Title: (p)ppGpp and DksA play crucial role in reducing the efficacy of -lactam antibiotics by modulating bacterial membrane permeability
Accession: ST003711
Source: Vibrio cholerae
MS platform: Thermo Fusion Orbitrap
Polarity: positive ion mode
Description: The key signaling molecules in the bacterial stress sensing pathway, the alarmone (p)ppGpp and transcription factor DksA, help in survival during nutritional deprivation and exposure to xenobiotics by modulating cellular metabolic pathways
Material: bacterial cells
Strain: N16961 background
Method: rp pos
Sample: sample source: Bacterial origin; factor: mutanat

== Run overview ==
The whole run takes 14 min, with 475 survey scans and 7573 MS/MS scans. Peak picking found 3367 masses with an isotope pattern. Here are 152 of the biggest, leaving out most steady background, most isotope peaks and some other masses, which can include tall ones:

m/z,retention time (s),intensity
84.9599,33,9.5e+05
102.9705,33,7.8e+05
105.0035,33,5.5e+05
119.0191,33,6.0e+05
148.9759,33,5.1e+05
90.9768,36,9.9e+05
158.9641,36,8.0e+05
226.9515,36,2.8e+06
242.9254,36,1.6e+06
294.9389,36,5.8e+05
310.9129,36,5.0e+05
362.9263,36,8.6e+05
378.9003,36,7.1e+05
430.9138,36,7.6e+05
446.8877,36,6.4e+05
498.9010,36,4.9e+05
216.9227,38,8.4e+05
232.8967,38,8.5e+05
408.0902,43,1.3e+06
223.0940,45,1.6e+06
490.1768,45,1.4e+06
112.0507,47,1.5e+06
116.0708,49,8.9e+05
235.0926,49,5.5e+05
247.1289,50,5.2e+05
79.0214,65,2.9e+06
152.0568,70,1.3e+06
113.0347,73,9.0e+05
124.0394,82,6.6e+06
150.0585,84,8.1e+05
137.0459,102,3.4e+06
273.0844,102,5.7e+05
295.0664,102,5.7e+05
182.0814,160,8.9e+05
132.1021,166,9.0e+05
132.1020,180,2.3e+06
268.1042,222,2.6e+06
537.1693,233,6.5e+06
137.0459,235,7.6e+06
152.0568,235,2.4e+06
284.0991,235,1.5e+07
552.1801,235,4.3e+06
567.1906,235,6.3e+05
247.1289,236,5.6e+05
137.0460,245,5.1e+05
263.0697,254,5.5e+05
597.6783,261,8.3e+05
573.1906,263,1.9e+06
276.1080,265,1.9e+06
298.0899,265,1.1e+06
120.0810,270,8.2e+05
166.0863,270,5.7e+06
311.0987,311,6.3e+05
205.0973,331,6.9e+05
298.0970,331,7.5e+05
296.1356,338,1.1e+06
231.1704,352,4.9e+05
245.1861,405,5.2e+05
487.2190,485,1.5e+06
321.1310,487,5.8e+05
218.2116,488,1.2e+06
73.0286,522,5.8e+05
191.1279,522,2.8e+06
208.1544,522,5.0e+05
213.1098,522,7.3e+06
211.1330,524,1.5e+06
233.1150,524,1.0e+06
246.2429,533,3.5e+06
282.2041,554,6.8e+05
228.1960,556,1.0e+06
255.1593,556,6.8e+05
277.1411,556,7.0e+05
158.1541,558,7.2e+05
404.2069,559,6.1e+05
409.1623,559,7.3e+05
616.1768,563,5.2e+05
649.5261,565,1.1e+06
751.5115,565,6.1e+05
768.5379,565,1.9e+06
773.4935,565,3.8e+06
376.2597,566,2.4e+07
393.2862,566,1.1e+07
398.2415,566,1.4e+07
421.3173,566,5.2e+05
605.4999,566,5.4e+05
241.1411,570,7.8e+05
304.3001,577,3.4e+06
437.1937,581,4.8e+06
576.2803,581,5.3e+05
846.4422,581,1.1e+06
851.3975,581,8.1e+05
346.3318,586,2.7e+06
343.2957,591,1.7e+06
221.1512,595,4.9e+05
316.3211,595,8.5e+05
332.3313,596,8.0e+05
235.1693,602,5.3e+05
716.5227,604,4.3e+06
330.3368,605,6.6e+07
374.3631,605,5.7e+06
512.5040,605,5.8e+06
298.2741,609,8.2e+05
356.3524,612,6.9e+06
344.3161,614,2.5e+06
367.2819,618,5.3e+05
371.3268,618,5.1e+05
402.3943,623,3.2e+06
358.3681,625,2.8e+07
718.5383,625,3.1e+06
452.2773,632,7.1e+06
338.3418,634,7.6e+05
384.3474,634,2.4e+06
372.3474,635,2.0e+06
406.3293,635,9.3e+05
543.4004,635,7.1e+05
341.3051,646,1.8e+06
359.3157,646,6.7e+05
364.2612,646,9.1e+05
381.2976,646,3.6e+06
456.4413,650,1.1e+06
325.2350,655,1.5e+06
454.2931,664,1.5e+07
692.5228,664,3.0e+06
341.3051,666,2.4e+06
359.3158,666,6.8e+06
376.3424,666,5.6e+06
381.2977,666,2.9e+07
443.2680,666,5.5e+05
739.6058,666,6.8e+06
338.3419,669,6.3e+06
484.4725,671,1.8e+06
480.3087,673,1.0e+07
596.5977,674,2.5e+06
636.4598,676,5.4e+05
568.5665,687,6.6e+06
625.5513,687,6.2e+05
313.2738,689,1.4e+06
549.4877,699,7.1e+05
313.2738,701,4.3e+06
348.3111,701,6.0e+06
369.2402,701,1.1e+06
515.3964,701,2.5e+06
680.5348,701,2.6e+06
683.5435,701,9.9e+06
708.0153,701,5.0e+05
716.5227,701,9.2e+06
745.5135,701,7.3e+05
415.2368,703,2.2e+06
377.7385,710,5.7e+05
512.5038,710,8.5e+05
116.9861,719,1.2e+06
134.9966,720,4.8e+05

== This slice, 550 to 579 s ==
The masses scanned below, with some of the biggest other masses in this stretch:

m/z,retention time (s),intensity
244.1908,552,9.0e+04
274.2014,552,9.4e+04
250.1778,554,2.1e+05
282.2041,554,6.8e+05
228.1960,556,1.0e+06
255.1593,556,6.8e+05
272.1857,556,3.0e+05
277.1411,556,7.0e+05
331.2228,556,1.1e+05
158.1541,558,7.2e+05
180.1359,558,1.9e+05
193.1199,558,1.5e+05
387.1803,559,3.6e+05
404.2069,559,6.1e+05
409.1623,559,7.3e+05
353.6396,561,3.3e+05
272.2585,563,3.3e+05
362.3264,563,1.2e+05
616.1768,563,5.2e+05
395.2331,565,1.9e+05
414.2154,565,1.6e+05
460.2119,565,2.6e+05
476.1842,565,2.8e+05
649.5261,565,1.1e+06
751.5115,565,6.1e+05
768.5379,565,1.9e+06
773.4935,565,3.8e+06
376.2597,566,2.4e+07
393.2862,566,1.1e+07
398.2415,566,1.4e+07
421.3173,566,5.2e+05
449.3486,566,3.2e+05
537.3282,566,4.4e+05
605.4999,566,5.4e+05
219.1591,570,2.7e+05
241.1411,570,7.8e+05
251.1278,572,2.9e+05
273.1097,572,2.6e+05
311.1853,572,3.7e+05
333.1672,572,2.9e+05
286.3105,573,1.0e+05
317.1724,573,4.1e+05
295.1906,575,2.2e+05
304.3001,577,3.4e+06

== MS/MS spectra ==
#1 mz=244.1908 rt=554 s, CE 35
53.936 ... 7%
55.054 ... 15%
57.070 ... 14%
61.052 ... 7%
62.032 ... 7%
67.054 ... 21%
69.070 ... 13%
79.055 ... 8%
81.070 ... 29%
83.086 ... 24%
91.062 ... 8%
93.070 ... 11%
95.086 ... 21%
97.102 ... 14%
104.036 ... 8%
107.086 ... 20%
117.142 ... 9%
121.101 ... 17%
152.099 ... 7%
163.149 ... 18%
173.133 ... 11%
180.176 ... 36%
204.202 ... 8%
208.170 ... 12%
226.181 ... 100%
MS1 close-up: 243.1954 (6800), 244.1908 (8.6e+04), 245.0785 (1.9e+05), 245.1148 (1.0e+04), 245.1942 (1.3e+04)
Likely formula C13H25NO3 ([M+H]+, ion C13H26NO3+). Confidence 0.95.
Ranked candidates for C13H25NO3 [M+H]+: 21% 13-amino-13-oxotridecanoic acid, NC(=O)CCCCCCCCCCCC(=O)O (in silico) | 79% other
Peak assignments: 226.181 C13H24NO2+ loss of H2O | 208.170 C13H22NO+ loss of 2 H2O | 180.176 C12H22N+ loss of CH2O2 + H2O | 173.133 C13H17+ | 163.149 C12H19+ | 121.101 C9H13+ | 107.086 C8H11+ | 97.102 C7H13+ | 95.086 C7H11+ | 93.070 C7H9+ | 83.086 C6H11+ | 81.070 C6H9+ | 79.055 C6H7+ | 69.070 C5H9+ | 67.054 C5H7+ | 57.070 C4H9+ | 55.054 C4H7+

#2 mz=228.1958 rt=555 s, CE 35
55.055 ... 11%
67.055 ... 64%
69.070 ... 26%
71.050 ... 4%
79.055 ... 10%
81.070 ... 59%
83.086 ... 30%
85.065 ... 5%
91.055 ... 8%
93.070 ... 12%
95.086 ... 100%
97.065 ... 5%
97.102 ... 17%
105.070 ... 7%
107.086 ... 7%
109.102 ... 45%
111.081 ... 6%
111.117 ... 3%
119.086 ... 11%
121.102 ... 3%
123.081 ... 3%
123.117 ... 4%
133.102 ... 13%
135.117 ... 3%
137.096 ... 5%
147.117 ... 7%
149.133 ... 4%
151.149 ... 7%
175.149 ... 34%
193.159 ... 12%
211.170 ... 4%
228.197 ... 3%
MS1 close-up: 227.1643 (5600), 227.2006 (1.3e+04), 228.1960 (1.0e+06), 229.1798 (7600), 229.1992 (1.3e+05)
Composition C13H26NO2+; not identified further. Confidence 1.00.
Peak assignments: 228.197 C13H26NO2+ precursor | 193.159 C13H21O+ loss of H2O + NH3 | 175.149 C13H19+ loss of 2 H2O + NH3 | 151.149 C11H19+ loss of C2H7NO2 | 147.117 C11H15+ | 133.102 C10H13+ | 119.086 C9H11+ | 111.081 C7H11O+ | 109.102 C8H13+ | 107.086 C8H11+ | 105.070 C8H9+ | 97.102 C7H13+ | 97.065 C6H9O+ | 95.086 C7H11+ | 93.070 C7H9+ | 91.055 C7H7+ | 85.065 C5H9O+ | 83.086 C6H11+ | 81.070 C6H9+ | 79.055 C6H7+ | 69.070 C5H9+ | 67.055 C5H7+ | 55.055 C4H7+

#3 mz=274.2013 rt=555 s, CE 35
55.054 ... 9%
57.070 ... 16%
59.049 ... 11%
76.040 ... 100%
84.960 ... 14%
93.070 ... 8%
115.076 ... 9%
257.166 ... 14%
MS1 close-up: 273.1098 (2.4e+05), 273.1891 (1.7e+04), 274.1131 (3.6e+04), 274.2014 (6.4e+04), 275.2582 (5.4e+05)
Composition C14H28NO4+; not identified further. Confidence 1.00. Class: Carboxylic acids and derivatives.
Peak assignments: 115.076 C6H11O2+ | 93.070 C7H9+ | 76.040 C2H6NO2+ | 59.049 C3H7O+ | 57.070 C4H9+ | 55.054 C4H7+

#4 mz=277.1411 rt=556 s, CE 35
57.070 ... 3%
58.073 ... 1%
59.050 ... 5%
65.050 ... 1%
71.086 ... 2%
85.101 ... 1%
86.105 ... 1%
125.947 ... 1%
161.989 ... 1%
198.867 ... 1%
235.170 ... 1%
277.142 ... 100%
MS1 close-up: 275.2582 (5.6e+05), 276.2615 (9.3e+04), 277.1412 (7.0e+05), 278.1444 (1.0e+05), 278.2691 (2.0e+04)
Composition C14H22NaO4+; not identified further. Another ion of the same compound would help confirm this. Confidence 0.92.
Peak assignments: 277.142 C14H22NaO4+ precursor | 85.101 C6H13+ | 71.086 C5H11+ | 59.050 C3H7O+ | 57.070 C4H9+

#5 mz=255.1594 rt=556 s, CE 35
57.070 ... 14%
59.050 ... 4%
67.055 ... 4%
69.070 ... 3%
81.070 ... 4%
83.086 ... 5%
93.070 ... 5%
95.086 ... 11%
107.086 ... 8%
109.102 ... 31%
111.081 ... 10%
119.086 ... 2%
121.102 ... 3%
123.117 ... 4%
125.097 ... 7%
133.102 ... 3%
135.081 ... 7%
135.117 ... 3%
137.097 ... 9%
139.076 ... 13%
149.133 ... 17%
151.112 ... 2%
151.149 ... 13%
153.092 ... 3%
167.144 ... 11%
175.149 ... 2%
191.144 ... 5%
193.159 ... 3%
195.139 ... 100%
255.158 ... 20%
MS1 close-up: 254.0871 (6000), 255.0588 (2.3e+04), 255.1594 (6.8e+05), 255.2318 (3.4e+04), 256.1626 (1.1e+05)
Comes out with scan 4, and together they fit one molecule, C14H22O4, as [M+Na]+ there and [M+H]+ here. So this ion is probably C14H23O4+.
Peak assignments: 255.158 C14H23O4+ precursor | 195.139 C12H19O2+ loss of C2H4O2 | 191.144 C13H19O+ loss of CH2O2 + H2O | 167.144 C11H19O+ loss of C3H4O3 | 151.149 C11H19+ | 149.133 C11H17+ | 139.076 C8H11O2+ | 137.097 C9H13O+ | 135.081 C9H11O+ | 125.097 C8H13O+ | 123.117 C9H15+ | 111.081 C7H11O+ | 109.102 C8H13+ | 107.086 C8H11+ | 95.086 C7H11+ | 93.070 C7H9+ | 83.086 C6H11+ | 57.070 C4H9+

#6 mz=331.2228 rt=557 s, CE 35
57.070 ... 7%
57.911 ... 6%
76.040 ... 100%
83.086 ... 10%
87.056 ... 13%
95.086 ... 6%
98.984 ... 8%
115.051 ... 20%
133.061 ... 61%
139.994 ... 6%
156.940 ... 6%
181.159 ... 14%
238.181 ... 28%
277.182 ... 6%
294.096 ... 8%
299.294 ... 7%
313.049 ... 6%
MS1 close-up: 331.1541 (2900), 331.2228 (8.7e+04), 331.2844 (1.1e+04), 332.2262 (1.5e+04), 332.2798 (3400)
Likely formula C16H30N2O5 ([M+H]+, ion C16H31N2O5+). Confidence 0.95. Class: Carboxylic acids and derivatives.
Ranked candidates for C16H30N2O5 [M+H]+: 20% CCCCCCCCCC(O)CC(=O)NCC(=O)NCC(=O)O (in silico) | 80% other
Peak assignments: 238.181 C14H24NO2+ loss of C2H7NO3 | 181.159 C12H21O+ | 133.061 C4H9N2O3+ | 115.051 C4H7N2O2+ | 95.086 C7H11+ | 87.056 C3H7N2O+ | 83.086 C6H11+ | 76.040 C2H6NO2+ | 57.070 C4H9+

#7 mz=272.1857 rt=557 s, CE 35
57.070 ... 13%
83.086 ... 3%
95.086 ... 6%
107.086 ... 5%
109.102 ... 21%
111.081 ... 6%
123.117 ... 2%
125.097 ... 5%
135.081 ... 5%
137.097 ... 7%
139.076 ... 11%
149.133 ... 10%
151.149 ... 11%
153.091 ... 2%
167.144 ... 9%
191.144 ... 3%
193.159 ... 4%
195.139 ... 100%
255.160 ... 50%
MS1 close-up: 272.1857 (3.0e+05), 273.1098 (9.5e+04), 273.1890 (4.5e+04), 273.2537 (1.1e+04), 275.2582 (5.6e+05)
Comes out with scan 4, and together they fit one molecule, C14H22O4, as [M+Na]+ there and [M+NH4]+ here. That would make the ion C14H26NO4+.
Peak assignments: 255.160 C14H23O4+ loss of NH3 | 195.139 C12H19O2+ loss of C2H7NO2 | 167.144 C11H19O+ | 151.149 C11H19+ | 149.133 C11H17+ | 139.076 C8H11O2+ | 137.097 C9H13O+ | 135.081 C9H11O+ | 125.097 C8H13O+ | 111.081 C7H11O+ | 109.102 C8H13+ | 107.086 C8H11+ | 95.086 C7H11+ | 57.070 C4H9+

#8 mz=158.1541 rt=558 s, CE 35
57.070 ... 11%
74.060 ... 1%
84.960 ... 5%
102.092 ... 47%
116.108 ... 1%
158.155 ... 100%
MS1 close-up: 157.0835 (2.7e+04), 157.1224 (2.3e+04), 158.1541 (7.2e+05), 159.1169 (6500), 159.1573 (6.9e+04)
Likely formula C9H19NO ([M+H]+, ion C9H20NO+). Confidence 0.96.
Peak assignments: 158.155 C9H20NO+ precursor | 102.092 C5H12NO+ loss of C4H8 | 57.070 C4H9+

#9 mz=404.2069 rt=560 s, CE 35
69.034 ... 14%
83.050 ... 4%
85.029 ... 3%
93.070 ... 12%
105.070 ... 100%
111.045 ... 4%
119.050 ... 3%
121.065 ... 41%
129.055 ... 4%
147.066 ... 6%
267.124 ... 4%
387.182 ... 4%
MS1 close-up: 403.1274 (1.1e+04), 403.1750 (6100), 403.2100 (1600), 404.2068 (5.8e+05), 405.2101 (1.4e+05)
Likely formula C22H26O6 ([M+NH4]+, ion C22H30NO6+). Confidence 0.98.
Ranked candidates for C22H26O6 [M+NH4]+: 47% Cc1ccc(C2OC3COC(c4ccc(C)cc4)OC3C(C(O)CO)O2)cc1 | 9% Cc1ccc(C2OCC(C(O)C(O)C3COC(c4ccc(C)cc4)O3)O2)cc1 | 4% Cc1ccccc1C1OC2COC(c3ccccc3C)OC2C(C(O)CO)O1 | 3% Cc1ccc(C2OCC(C3OC(c4ccc(C)cc4)OC3C(O)CO)O2)cc1 | 37% other
Peak assignments: 267.124 C14H19O5+ | 147.066 C6H11O4+ | 121.065 C8H9O+ | 105.070 C8H9+ | 93.070 C7H9+ | 69.034 C4H5O+

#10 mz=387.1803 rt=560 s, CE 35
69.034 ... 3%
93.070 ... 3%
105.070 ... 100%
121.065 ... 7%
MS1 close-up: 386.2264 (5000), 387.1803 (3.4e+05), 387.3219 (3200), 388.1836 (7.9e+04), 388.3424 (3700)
Appears at about the same time as scan 9, and together they fit one molecule, C22H26O6, as [M+NH4]+ there and [M+H]+ here. So this ion is probably C22H27O6+.
Peak assignments: 121.065 C8H9O+ | 105.070 C8H9+

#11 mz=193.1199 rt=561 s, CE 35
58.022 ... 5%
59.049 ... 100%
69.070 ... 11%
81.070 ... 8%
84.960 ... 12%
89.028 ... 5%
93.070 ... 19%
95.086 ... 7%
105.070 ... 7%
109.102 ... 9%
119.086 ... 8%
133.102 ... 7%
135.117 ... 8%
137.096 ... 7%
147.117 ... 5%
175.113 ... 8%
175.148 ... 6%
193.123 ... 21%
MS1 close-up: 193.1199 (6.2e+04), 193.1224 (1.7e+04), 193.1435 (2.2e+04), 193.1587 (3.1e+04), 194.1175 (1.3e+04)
Composition C12H17O2+; not identified further. Confidence 0.92.
Ranked candidates for C12H16O2 [M+H]+: 22% 4-Methyl-2-(1-phenylethyl)-1,3-dioxolane, CC1COC(C(C)c2ccccc2)O1 | 78% other
Peak assignments: 193.123 C12H17O2+ precursor | 175.113 C12H15O+ loss of H2O | 147.117 C11H15+ loss of CH2O2 | 137.096 C9H13O+ loss of C3H4O | 135.117 C10H15+ loss of C2H2O2 | 133.102 C10H13+ loss of C2H4O2 | 119.086 C9H11+ loss of C3H6O2 | 109.102 C8H13+ loss of C4H4O2 | 105.070 C8H9+ loss of C4H8O2 | 95.086 C7H11+ loss of C5H6O2 | 93.070 C7H9+ | 81.070 C6H9+ | 69.070 C5H9+ | 59.049 C3H7O+

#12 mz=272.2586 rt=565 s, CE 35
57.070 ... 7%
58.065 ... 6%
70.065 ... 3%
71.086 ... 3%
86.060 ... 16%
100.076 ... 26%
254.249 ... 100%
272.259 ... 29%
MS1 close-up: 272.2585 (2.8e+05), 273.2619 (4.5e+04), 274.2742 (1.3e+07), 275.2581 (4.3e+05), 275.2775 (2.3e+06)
Likely formula C16H33NO2 ([M+H]+, ion C16H34NO2+). Confidence 0.80.
Ranked candidates for C16H33NO2 [M+H]+: 11% CCCCCCCCCCCCN1CCOC(O)C1 (in silico) | 89% other
Peak assignments: 272.259 C16H34NO2+ precursor | 254.249 C16H32NO+ loss of H2O | 100.076 C5H10NO+ | 86.060 C4H8NO+ | 58.065 C3H8N+ | 57.070 C4H9+

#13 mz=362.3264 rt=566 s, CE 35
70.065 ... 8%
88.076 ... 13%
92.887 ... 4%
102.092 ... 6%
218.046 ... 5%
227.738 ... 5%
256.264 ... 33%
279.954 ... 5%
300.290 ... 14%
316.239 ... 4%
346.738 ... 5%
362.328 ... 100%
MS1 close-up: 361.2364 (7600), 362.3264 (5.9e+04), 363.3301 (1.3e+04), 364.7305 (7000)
Likely formula C20H43NO4 ([M+H]+, ion C20H44NO4+). Confidence 0.92.
Ranked candidates for C20H43NO4 [M+H]+: 15% CCCCCCCCCCCCN(CCO)CCOCCOCCO (in silico) | 6% CCCCCCCCCCCCN(CCOCCO)CCOCCO | 79% other
Peak assignments: 362.328 C20H44NO4+ precursor | 300.290 C18H38NO2+ loss of C2H6O2 | 256.264 C16H34NO+ | 102.092 C5H12NO+ | 88.076 C4H10NO+ | 70.065 C4H8N+

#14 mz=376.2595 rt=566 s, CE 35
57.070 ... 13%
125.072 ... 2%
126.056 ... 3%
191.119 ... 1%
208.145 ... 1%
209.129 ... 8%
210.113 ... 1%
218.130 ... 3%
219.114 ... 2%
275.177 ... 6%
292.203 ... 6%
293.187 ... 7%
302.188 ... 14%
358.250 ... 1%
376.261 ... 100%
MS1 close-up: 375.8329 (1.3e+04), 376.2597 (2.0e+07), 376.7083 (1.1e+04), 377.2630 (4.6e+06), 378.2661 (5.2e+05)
Composition C21H34N3O3+; not identified further. Confidence 0.97. Class: Benzene and substituted derivatives.
Peak assignments: 376.261 C21H34N3O3+ precursor | 358.250 C21H32N3O2+ loss of H2O | 302.188 C17H24N3O2+ loss of C4H10O | 293.187 C16H25N2O3+ loss of C5H9N | 292.203 C16H26N3O2+ loss of C5H8O | 275.177 C16H23N2O2+ | 219.114 C12H15N2O2+ | 218.130 C12H16N3O+ | 210.113 C11H16NO3+ | 209.129 C11H17N2O2+ | 208.145 C11H18N3O+ | 191.119 C11H15N2O+ | 126.056 C6H8NO2+ | 125.072 C6H9N2O+ | 57.070 C4H9+

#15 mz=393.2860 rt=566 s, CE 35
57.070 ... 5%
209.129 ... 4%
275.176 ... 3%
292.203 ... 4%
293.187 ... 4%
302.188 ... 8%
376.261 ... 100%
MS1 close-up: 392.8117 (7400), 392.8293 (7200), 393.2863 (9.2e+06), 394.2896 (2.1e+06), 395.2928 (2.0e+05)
Comes out with scan 14, and the two masses fit one molecule, C21H33N3O3, as [M+H]+ there and [M+NH4]+ here. Tentatively CC(C)(C)C(=O)Nc1cc(NC(=O)C(C)(C)C)cc(NC(=O)C(C)(C)C)c1 (C21H33N3O3, [M+NH4]+). Confidence 0.66. Class: Benzene and substituted derivatives.
Ranked candidates for C21H33N3O3 [M+NH4]+: 66% CC(C)(C)C(=O)Nc1cc(NC(=O)C(C)(C)C)cc(NC(=O)C(C)(C)C)c1 | 5% N-[3,5-bis(2-methylbutanoylamino)phenyl]-2-methylbutanamide, CCC(C)C(=O)Nc1cc(NC(=O)C(C)CC)cc(NC(=O)C(C)CC)c1 | 29% other
Peak assignments: 376.261 C21H34N3O3+ loss of NH3 | 293.187 C16H25N2O3+ | 209.129 C11H17N2O2+ | 57.070 C4H9+

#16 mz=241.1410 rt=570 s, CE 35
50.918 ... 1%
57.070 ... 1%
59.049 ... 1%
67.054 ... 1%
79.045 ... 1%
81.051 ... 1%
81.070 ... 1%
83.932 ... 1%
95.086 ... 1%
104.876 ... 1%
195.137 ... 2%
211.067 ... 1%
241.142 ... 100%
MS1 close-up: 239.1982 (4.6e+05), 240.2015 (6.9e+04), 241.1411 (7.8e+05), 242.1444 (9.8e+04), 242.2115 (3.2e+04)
Likely formula C11H22O4 ([M+Na]+, ion C11H22NaO4+). Another ion of the same compound would help confirm this. Confidence 0.92.
Peak assignments: 241.142 C11H22NaO4+ precursor | 195.137 C10H20NaO2+ loss of CH2O2 | 95.086 C7H11+ | 81.070 C6H9+ | 67.054 C5H7+ | 59.049 C3H7O+ | 57.070 C4H9+

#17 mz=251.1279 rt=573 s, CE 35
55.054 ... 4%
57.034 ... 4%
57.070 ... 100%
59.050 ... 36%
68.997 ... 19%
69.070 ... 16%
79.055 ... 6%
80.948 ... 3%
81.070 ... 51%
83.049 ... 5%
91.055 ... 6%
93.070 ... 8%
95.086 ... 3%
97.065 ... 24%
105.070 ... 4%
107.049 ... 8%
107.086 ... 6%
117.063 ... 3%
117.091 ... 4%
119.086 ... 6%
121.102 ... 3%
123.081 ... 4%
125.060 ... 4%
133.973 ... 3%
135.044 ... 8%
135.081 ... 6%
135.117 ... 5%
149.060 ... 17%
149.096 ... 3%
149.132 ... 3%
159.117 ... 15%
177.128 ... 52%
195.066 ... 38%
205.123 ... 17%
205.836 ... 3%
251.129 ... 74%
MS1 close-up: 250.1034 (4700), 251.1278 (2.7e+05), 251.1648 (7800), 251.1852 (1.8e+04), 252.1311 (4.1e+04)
Likely formula C14H18O4 ([M+H]+, ion C14H19O4+). Confidence 0.96.
Ranked candidates for C14H18O4 [M+H]+: 10% 3,6-ditert-butylfuro[3,2-b]furan-2,5-dione, CC(C)(C)C1=C2OC(=O)C(C(C)(C)C)=C2OC1=O | 7% 1,4-ditert-butylfuro[3,4-c]furan-3,6-dione, CC(C)(C)C1=C2C(=O)OC(C(C)(C)C)=C2C(=O)O1 | 6% C=CC1(C)COC(=O)C12OC(C(C)CC)=CC2=O | 77% other
Peak assignments: 251.129 C14H19O4+ precursor | 205.123 C13H17O2+ loss of CH2O2 | 195.066 C10H11O4+ loss of C4H8 | 177.128 C12H17O+ loss of C2H2O3 | 159.117 C12H15+ loss of C2H4O4 | 149.060 C9H9O2+ | 135.117 C10H15+ | 135.081 C9H11O+ | 135.044 C8H7O2+ | 119.086 C9H11+ | 117.091 C6H13O2+ | 107.086 C8H11+ | 107.049 C7H7O+ | 97.065 C6H9O+ | 93.070 C7H9+ | 91.055 C7H7+ | 83.049 C5H7O+ | 81.070 C6H9+ | 79.055 C6H7+ | 69.070 C5H9+ | 68.997 C3HO2+ | 59.050 C3H7O+ | 57.070 C4H9+ | 57.034 C3H5O+

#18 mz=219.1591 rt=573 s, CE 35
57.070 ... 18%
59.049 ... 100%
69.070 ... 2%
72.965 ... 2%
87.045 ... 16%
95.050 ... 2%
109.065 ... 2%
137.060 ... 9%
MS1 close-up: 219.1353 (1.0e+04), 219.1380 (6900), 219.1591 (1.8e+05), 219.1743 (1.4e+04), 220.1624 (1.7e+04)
Comes out with scan 16, and the two masses fit one molecule, C11H22O4, as [M+Na]+ there and [M+H]+ here. The ion is then C11H23O4+.
Peak assignments: 87.045 C4H7O2+ | 59.049 C3H7O+ | 57.070 C4H9+

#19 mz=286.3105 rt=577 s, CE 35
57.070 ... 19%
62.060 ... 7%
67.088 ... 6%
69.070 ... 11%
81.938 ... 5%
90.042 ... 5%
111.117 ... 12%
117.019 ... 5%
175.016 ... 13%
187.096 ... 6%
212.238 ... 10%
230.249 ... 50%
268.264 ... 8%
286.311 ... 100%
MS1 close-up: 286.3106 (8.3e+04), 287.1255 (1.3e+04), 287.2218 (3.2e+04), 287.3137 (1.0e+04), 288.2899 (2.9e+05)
Composition C18H40NO+; not identified further. Confidence 0.93.
Peak assignments: 286.311 C18H40NO+ precursor | 230.249 C14H32NO+ loss of C4H8 | 212.238 C14H30N+ loss of C4H10O | 111.117 C8H15+ | 69.070 C5H9+ | 62.060 C2H8NO+ | 57.070 C4H9+

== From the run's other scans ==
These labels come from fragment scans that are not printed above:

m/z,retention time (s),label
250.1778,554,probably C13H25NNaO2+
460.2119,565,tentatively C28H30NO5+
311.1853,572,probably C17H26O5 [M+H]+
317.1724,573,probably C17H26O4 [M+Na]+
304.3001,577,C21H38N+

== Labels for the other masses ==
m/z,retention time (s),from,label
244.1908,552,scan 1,probably C13H25NO3 [M+H]+
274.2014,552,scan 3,C14H28NO4+
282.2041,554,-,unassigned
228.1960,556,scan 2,C13H26NO2+
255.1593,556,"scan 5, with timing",probably [M+H]+ of the molecule that gives 277.1411 (C14H22O4)
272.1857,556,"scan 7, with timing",probably [M+NH4]+ of the molecule that gives 277.1411 (C14H22O4)
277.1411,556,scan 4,"probably C14H22NaO4+, which with 255.1593 and 272.1857 fits [M+Na]+ of C14H22O4"
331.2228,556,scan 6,probably C16H30N2O5 [M+H]+
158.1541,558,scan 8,probably C9H19NO [M+H]+
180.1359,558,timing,probably [M+Na]+ of the molecule that gives 158.1541 (C9H19NO)
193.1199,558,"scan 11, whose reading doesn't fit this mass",unassigned
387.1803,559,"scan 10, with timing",probably [M+H]+ of the molecule that gives 404.2069 (C22H26O6)
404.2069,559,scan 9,probably C22H26O6 [M+NH4]+
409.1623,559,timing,probably [M+Na]+ of the molecule that gives 404.2069 (C22H26O6)
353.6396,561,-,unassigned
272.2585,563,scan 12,probably C16H33NO2 [M+H]+
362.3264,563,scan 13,probably C20H43NO4 [M+H]+
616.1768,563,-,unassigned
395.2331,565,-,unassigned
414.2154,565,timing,"probably [M+K]+ of the molecule that gives 393.2862 (C21H33N3O3), usually a lab contaminant"
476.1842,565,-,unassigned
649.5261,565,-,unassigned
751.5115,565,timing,"probably [2M+H]+ of the molecule that gives 393.2862 (C21H33N3O3), usually a lab contaminant"
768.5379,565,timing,"probably [2M+NH4]+ of the molecule that gives 393.2862 (C21H33N3O3), usually a lab contaminant"
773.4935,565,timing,"probably [2M+Na]+ of the molecule that gives 393.2862 (C21H33N3O3), usually a lab contaminant"
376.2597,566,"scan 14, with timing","probably [M+H]+ of the molecule that gives 393.2862 (C21H33N3O3), usually a lab contaminant"
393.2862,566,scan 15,"tentatively CC(C)(C)C(=O)Nc1cc(NC(=O)C(C)(C)C)cc(NC(=O)C(C)(C)C)c1, C21H33N3O3 [M+NH4]+, usually a lab contaminant"
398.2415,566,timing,"probably [M+Na]+ of the molecule that gives 393.2862 (C21H33N3O3), usually a lab contaminant"
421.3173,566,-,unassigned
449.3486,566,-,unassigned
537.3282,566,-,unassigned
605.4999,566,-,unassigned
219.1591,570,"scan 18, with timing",probably [M+H]+ of the molecule that gives 241.1411 (C11H22O4)
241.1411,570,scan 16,probably C11H22O4 [M+Na]+
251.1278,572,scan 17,probably C14H18O4 [M+H]+
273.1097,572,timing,probably [M+Na]+ of the molecule that gives 251.1278 (C14H18O4)
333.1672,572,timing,probably [M+Na]+ of the molecule that gives 311.1853 (C17H26O5)
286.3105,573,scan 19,C18H40NO+
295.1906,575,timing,probably [M+H]+ of the molecule that gives 317.1724 (C17H26O4)

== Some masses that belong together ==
- At 556 s, 3 masses probably come from one molecule, C14H22O4: 277.1411 [M+Na]+, 255.1593 [M+H]+ and 272.1857 [M+NH4]+.
- At 558 s, 2 masses probably come from one molecule, C9H19NO: 158.1541 [M+H]+ and 180.1359 [M+Na]+.
- At 559 s, 3 masses probably come from one molecule, C22H26O6: 404.2069 [M+NH4]+, 387.1803 [M+H]+ and 409.1623 [M+Na]+.
- At 566 s, 7 masses probably come from one molecule, tentatively CC(C)(C)C(=O)Nc1cc(NC(=O)C(C)(C)C)cc(NC(=O)C(C)(C)C)c1 (C21H33N3O3), usually a lab contaminant: 393.2862 [M+NH4]+, 376.2597 [M+H]+, 398.2415 [M+Na]+, 414.2154 [M+K]+, 751.5115 [2M+H]+, 773.4935 [2M+Na]+ and 768.5379 [2M+NH4]+.
- At 570 s, 2 masses probably come from one molecule, C11H22O4: 241.1411 [M+Na]+ and 219.1591 [M+H]+.
- At 572 s, 2 masses probably come from one molecule, C14H18O4: 251.1278 [M+H]+ and 273.1097 [M+Na]+.
- At 572 s, 2 masses probably come from one molecule, C17H26O5: 311.1853 [M+H]+ and 333.1672 [M+Na]+.
- At 573 s, 2 masses probably come from one molecule, C17H26O4: 317.1724 [M+Na]+ and 295.1906 [M+H]+.